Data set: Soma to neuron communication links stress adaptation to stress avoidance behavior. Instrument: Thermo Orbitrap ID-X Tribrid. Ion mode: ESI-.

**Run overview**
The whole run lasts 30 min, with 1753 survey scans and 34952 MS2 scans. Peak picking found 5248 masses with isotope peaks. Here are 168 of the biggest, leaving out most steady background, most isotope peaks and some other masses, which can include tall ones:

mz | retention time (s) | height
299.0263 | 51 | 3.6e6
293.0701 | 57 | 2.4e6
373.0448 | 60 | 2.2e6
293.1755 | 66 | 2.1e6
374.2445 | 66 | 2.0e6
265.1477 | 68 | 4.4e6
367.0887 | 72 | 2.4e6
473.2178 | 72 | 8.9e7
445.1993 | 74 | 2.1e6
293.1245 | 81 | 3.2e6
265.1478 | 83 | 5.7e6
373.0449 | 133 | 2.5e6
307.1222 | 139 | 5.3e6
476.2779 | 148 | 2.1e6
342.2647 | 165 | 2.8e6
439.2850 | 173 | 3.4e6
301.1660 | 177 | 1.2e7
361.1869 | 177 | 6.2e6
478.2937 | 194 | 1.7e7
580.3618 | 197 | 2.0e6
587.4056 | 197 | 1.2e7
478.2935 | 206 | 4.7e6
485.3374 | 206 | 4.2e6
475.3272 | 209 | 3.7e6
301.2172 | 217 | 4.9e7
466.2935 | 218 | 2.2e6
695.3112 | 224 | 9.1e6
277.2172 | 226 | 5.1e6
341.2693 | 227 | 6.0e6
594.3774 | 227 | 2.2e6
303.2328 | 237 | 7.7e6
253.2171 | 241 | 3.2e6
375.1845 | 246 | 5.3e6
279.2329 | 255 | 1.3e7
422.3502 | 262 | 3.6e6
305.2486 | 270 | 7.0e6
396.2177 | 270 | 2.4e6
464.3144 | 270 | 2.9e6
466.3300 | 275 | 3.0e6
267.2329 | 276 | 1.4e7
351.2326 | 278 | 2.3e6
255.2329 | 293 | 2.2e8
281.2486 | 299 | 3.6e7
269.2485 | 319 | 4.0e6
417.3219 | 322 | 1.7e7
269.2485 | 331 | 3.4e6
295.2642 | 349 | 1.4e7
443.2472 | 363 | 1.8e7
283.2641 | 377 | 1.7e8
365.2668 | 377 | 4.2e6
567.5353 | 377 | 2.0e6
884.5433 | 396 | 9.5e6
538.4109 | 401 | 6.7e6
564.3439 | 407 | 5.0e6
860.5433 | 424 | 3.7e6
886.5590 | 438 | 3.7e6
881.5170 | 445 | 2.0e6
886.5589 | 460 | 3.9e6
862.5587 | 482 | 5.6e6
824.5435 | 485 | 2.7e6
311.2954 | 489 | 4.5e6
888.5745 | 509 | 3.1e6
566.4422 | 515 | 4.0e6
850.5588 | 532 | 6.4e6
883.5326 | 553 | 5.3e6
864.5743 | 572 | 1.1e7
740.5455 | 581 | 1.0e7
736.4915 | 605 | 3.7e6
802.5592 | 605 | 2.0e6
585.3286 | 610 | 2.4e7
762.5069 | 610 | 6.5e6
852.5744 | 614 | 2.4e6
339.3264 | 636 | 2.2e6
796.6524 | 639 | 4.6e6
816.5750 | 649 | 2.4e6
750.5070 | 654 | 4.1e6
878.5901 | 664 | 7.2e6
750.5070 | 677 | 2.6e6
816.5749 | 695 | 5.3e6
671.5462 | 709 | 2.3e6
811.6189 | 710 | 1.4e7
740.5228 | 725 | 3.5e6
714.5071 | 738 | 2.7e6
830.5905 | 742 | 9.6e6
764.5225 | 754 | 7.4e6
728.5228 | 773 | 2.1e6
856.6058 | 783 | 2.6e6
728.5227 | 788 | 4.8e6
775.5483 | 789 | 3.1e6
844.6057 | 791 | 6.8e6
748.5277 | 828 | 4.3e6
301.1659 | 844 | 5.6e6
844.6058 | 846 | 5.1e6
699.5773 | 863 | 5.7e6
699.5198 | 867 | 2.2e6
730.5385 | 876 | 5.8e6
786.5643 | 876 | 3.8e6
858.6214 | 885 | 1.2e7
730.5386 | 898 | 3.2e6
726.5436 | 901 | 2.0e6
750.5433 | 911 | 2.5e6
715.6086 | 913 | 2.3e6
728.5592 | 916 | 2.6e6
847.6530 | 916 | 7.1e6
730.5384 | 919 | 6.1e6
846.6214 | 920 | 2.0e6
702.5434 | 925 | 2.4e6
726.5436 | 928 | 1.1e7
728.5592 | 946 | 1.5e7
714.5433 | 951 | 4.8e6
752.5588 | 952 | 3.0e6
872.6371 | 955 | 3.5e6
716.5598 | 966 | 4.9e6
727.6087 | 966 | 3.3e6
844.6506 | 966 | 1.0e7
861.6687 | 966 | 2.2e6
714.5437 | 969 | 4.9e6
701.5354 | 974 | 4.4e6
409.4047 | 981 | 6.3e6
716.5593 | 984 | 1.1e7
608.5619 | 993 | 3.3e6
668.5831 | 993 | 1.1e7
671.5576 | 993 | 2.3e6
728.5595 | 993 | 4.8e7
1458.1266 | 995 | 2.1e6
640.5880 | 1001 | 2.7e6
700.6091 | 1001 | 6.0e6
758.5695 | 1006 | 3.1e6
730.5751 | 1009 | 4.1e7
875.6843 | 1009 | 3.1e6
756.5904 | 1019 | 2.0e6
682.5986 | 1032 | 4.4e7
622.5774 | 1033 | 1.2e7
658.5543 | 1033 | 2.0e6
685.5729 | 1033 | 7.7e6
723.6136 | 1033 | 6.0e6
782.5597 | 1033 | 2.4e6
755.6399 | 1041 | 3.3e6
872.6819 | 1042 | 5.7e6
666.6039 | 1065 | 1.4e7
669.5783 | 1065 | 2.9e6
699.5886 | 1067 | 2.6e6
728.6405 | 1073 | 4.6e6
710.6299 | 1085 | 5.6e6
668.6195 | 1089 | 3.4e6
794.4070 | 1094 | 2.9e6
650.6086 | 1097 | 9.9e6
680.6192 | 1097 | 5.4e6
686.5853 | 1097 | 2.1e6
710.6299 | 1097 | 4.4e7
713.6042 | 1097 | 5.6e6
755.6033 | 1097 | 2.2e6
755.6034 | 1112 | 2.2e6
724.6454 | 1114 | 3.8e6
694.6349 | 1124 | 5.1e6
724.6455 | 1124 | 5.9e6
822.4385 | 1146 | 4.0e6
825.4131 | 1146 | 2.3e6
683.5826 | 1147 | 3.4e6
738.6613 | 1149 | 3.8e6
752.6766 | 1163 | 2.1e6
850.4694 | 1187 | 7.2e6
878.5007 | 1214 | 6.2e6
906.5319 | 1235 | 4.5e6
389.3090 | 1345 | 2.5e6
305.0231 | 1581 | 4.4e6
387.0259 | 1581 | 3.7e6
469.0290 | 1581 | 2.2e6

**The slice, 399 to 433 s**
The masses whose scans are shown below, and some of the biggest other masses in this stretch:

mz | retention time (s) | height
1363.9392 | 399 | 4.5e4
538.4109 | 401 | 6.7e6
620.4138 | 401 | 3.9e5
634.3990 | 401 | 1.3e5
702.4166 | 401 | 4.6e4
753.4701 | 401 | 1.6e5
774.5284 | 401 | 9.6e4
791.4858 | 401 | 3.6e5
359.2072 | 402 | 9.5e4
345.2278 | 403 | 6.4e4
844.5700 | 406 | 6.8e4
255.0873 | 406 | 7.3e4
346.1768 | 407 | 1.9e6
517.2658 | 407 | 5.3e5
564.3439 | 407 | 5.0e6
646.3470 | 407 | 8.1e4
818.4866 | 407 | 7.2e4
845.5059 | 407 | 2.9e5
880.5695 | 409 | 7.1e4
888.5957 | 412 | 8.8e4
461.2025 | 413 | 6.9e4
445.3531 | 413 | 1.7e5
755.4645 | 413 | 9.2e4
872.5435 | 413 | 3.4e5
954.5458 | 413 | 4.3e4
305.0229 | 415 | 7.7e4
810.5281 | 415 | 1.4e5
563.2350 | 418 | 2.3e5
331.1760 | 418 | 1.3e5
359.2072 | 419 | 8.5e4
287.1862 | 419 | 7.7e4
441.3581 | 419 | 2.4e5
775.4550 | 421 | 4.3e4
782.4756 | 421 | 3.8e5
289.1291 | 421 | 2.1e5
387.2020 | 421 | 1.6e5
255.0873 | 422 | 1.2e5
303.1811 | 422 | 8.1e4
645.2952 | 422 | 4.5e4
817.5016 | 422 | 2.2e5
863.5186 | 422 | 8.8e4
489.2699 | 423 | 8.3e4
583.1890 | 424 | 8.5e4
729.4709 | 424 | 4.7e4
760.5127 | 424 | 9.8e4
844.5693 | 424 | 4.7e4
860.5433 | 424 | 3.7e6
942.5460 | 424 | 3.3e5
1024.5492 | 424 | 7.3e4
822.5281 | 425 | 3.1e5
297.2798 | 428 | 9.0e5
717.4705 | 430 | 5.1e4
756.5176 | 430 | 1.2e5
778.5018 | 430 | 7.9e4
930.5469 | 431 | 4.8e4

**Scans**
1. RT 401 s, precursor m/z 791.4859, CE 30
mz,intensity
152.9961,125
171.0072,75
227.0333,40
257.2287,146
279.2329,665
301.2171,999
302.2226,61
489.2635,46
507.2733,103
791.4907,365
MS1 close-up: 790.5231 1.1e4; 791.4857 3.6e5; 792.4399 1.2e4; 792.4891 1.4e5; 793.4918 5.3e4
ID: PG 18:2_20:5, C44H73O10P, [M-H]-; phosphatidylglycerol (or its isomer BMP) by its class-specific fragments. Chain lengths come from the fragments; sn-positions and double-bond positions are open.
Fragment ions:
152.9961 = C3H6O5P-
171.0072 = C3H8O6P-
227.0333 = C6H12O7P-
279.2329 = C18H31O2-
301.2171 = C20H29O2-
489.2635 = C24H42O8P-
507.2733 = C24H44O9P-
791.4907 = C44H72O10P- precursor

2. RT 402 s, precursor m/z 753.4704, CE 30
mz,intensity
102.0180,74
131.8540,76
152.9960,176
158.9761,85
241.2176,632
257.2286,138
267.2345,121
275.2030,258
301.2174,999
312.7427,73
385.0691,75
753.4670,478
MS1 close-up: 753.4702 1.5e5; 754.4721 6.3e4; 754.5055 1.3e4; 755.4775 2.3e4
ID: Lipid: PG 15:0_20:5 (C41H71O10P, [M-H]-). Chain lengths come from the fragments; sn-positions and double-bond positions are open.
Fragment ions:
152.9960 = C3H6O5P-
241.2176 = C15H29O2-
301.2174 = C20H29O2-
385.0691 = C16H18O9P-
753.4670 = C41H70O10P- precursor

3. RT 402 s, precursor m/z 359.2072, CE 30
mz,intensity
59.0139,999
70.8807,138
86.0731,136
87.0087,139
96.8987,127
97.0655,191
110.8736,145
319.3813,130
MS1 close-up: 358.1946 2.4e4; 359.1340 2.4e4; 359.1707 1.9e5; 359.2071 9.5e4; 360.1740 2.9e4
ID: The ion is C18H31O7-. Confidence 0.98.
Fragment ions:
59.0139 = C2H3O2-
87.0087 = C3H3O3-
97.0655 = C6H9O-

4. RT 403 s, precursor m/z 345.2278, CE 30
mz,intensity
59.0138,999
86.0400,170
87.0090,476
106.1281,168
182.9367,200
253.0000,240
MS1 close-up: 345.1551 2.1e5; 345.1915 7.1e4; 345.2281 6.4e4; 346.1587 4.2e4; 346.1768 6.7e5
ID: The ion is C18H33O6-. Confidence 0.97.
Fragment ions:
59.0138 = C2H3O2-
87.0090 = C3H3O3-

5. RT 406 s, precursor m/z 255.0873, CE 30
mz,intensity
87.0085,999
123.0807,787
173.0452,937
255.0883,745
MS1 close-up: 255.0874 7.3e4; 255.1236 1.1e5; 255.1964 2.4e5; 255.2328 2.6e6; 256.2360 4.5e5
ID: The ion is C12H15O6-. Confidence 0.97.
Fragment ions:
87.0085 = C3H3O3-
123.0807 = C8H11O-
173.0452 = C7H9O5- (loss of C5H6O)
255.0883 = C12H15O6- precursor

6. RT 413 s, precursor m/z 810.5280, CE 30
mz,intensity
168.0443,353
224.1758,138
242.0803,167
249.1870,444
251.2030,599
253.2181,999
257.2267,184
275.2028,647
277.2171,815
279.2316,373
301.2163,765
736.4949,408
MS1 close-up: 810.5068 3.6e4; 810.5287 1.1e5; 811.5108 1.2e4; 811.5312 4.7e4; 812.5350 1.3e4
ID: Lipid: PC 34:5 (C42H74NO8P, [M+CH3COO]-). Only the total of carbons and double bonds is known.
Fragment ions:
242.0803 = C7H17NO6P-
249.1870 = C16H25O2-
253.2181 = C16H29O2-
257.2267 = C19H29-
277.2171 = C18H29O2-
301.2163 = C20H29O2-

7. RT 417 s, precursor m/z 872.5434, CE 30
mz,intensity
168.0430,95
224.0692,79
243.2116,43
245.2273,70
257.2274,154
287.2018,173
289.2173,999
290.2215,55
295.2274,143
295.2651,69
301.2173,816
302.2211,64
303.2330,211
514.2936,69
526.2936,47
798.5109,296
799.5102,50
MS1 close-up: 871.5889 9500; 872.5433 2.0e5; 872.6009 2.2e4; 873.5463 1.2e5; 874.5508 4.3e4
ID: [M+CH3COO]- of PC 19:4_20:5, C47H76NO8P (rule-based lipid annotation). Chain lengths come from the fragments; sn-positions and double-bond positions are open.
Fragment ions:
168.0430 = C4H11NO4P-
224.0692 = C7H15NO5P-
243.2116 = C18H27-
245.2273 = C18H29-
257.2274 = C19H29-
287.2018 = C19H27O2-
289.2173 = C19H29O2-
295.2274 = C18H31O3-
295.2651 = C19H35O2-
301.2173 = C20H29O2-
303.2330 = C20H31O2-
514.2936 = C26H45NO7P-
526.2936 = C27H45NO7P-

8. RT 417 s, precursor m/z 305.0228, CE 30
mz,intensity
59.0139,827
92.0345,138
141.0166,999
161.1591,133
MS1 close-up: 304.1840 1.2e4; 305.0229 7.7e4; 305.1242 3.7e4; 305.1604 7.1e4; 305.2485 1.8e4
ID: Likely salt cluster ion: C8H12O8Na3-. This scan alone may not settle the call. Confidence 0.95. The spectrum may be mixed.

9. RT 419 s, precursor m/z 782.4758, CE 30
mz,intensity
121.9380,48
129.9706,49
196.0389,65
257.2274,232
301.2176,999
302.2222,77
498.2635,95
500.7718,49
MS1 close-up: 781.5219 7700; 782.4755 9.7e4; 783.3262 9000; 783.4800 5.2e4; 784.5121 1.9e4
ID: [M-H]- of PE 20:5_20:5, C45H70NO8P (rule-based lipid annotation). Chain lengths come from the fragments; sn-positions and double-bond positions are open.
Fragment ions:
129.9706 = C3HNO3P-
196.0389 = C5H11NO5P-
257.2274 = C19H29-
301.2176 = C20H29O2-
498.2635 = C25H41NO7P-

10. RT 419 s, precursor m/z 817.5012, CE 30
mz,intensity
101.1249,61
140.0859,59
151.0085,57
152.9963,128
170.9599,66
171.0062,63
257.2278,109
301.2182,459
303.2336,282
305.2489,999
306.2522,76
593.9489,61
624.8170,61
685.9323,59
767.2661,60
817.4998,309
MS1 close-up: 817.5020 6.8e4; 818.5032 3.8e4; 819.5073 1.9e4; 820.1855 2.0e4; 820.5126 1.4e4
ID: [M-H]- of PG 40:8, C46H75O10P (rule-based lipid annotation).
Fragment ions:
152.9963 = C3H6O5P-
171.0062 = C3H8O6P-
257.2278 = C19H29-
301.2182 = C20H29O2-
303.2336 = C20H31O2-
305.2489 = C20H33O2-
817.4998 = C46H74O10P- precursor

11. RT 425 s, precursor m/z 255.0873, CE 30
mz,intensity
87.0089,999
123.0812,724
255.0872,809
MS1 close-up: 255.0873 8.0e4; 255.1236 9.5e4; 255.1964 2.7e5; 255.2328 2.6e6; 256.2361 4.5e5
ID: The ion is C12H15O6-. Confidence 0.98.
Fragment ions:
87.0089 = C3H3O3-
123.0812 = C8H11O-
255.0872 = C12H15O6- precursor

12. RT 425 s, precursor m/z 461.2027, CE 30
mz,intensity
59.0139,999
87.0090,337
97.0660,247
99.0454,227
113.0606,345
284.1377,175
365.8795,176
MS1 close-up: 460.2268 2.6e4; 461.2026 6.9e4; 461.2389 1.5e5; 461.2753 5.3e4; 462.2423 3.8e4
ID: The ion is C21H33O11-. Confidence 0.99.
Fragment ions:
59.0139 = C2H3O2-
87.0090 = C3H3O3-
97.0660 = C6H9O-
99.0454 = C5H7O2-
113.0606 = C6H9O2-

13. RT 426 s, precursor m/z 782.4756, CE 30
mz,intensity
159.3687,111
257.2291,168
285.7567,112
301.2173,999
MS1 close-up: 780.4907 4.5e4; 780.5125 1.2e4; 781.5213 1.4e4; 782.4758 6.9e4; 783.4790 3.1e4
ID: Likely the lipid PE 40:10 (C45H70NO8P, [M-H]-). Confidence 0.72.
Fragment ions:
301.2173 = C20H29O2-

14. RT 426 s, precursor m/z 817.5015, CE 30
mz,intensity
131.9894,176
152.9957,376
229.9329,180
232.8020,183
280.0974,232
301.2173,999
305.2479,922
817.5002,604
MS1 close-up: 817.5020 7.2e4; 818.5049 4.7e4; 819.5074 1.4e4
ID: The fragments point to phosphatidylglycerol (or its isomer BMP): PG 20:3_20:5, C46H75O10P, [M-H]-. Double-bond positions are not determined.
Fragment ions:
152.9957 = C3H6O5P-
301.2173 = C20H29O2-
305.2479 = C20H33O2-
817.5002 = C46H74O10P- precursor

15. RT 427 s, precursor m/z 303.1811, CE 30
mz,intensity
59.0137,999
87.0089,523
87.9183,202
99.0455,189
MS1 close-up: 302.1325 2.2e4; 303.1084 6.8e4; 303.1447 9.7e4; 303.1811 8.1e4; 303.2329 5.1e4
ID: The ion is C15H27O6-. Confidence 0.97.
Fragment ions:
59.0137 = C2H3O2-
87.0089 = C3H3O3-
99.0455 = C5H7O2-

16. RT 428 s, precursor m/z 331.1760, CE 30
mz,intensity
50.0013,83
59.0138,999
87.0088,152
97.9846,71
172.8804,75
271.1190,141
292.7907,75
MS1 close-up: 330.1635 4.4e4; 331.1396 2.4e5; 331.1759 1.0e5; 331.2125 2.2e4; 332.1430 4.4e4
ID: The ion is C16H27O7-. Confidence 0.98.
Fragment ions:
59.0138 = C2H3O2-
87.0088 = C3H3O3-
271.1190 = C13H19O6- (loss of C3H8O)

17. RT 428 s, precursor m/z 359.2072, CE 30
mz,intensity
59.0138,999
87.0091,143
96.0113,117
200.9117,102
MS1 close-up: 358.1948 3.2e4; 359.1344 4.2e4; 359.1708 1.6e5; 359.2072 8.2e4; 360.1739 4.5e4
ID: The ion is C18H31O7-. Confidence 0.97.
Fragment ions:
59.0138 = C2H3O2-
87.0091 = C3H3O3-

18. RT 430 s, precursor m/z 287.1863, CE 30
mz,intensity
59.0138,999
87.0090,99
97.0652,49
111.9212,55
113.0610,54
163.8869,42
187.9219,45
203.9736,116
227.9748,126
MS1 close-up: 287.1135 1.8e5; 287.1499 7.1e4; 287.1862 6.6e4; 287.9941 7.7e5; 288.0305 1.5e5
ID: Ion formula probably C15H27O5-. Another ion of the same compound would help confirm this. Confidence 0.76. The spectrum may be mixed.
Fragment ions:
59.0138 = C2H3O2-
87.0090 = C3H3O3-
97.0652 = C6H9O-
113.0610 = C6H9O2-

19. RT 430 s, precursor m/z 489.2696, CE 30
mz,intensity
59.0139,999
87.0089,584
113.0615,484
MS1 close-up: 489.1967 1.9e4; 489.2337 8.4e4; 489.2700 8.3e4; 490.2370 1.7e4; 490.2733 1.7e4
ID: Ion formula probably C24H41O10-. Another ion of the same compound would help confirm this. Confidence 0.76. The spectrum may be mixed.
Fragment ions:
59.0139 = C2H3O2-
87.0089 = C3H3O3-
113.0615 = C6H9O2-

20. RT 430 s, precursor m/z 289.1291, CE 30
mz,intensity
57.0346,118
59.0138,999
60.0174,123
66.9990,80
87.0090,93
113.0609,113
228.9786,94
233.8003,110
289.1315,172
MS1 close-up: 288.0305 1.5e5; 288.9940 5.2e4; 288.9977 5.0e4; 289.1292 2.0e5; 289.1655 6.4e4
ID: Ion formula probably C13H21O7-. Confidence 0.77. The spectrum may be mixed.
Fragment ions:
57.0346 = C3H5O-
59.0138 = C2H3O2-
87.0090 = C3H3O3-
113.0609 = C6H9O2-
289.1315 = C13H21O7- precursor

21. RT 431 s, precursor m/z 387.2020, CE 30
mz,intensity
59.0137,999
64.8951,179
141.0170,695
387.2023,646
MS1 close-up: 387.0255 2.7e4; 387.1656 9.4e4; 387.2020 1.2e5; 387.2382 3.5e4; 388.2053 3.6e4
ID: The ion is C19H31O8-. This scan alone may not settle the call. Confidence 0.91. The spectrum may be mixed.
Fragment ions:
59.0137 = C2H3O2-
387.2023 = C19H31O8- precursor

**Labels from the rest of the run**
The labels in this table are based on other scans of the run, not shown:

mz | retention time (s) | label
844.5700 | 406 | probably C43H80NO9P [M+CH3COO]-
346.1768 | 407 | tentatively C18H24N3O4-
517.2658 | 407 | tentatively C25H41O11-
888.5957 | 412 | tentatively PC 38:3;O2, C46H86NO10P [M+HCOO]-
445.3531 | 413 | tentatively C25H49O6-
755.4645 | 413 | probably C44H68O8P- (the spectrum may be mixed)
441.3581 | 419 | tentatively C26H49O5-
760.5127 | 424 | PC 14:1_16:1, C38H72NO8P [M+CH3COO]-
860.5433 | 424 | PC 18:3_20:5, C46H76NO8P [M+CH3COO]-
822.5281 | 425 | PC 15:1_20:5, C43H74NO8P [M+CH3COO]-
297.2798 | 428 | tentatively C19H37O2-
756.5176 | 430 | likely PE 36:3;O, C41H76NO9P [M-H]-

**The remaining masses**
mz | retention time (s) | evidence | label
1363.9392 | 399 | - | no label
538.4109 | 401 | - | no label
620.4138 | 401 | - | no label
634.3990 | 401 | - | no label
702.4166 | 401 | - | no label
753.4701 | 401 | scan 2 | PG 15:0_20:5 or its isomer BMP, C41H71O10P [M-H]-
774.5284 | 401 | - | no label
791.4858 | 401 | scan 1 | PG 18:2_20:5 or its isomer BMP, C44H73O10P [M-H]-
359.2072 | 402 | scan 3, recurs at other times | C18H31O7- (perhaps background, or a peak's tail)
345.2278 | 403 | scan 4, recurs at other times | C18H33O6- (perhaps background, or a peak's tail)
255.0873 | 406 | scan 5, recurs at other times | C12H15O6- (perhaps background, or a peak's tail)
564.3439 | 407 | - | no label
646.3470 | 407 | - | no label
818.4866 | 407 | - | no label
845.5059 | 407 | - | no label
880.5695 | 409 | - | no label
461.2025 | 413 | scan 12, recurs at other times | C21H33O11- (perhaps background, or a peak's tail)
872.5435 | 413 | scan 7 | PC 19:4_20:5, C47H76NO8P [M+CH3COO]-
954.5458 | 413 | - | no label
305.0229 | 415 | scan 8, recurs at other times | probably a salt cluster ion (perhaps background, or a peak's tail)
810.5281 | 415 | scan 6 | PC 34:5, C42H74NO8P [M+CH3COO]-
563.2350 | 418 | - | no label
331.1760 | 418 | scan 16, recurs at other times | C16H27O7- (perhaps background, or a peak's tail)
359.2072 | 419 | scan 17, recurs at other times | C18H31O7- (perhaps background, or a peak's tail)
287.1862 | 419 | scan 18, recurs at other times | tentatively C15H27O5- (the spectrum may be mixed) (perhaps background, or a peak's tail)
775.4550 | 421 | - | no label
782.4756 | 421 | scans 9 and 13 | PE 20:5_20:5, C45H70NO8P [M-H]-
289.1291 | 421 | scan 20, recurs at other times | tentatively C13H21O7- (the spectrum may be mixed) (perhaps background, or a peak's tail)
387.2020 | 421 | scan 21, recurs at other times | probably C19H31O8- (the spectrum may be mixed) (perhaps background, or a peak's tail)
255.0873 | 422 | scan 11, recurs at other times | C12H15O6- (perhaps background, or a peak's tail)
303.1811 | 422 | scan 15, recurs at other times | C15H27O6- (perhaps background, or a peak's tail)
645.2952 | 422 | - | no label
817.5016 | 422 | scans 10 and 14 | PG 40:8 or its isomer BMP, C46H75O10P [M-H]-
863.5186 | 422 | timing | probably [M+NO3]- of the molecule that gives 860.5433 (PC 18:3_20:5)
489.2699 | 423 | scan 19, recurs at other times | tentatively C24H41O10- (the spectrum may be mixed) (perhaps background, or a peak's tail)
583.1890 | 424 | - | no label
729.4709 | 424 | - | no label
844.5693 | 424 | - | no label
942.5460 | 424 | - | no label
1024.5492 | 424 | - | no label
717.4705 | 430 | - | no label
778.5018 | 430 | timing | probably [M+Na-2H]- of the molecule that gives 756.5176 (likely PE 36:3;O)
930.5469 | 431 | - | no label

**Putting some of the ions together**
- At 424 s, 2 masses probably come from one molecule, PC 18:3_20:5 (C46H76NO8P): 860.5433 [M+CH3COO]- and 863.5186 [M+NO3]-.
- At 430 s, 2 masses probably come from one molecule, likely PE 36:3;O (C41H76NO9P): 756.5176 [M-H]- and 778.5018 [M+Na-2H]-.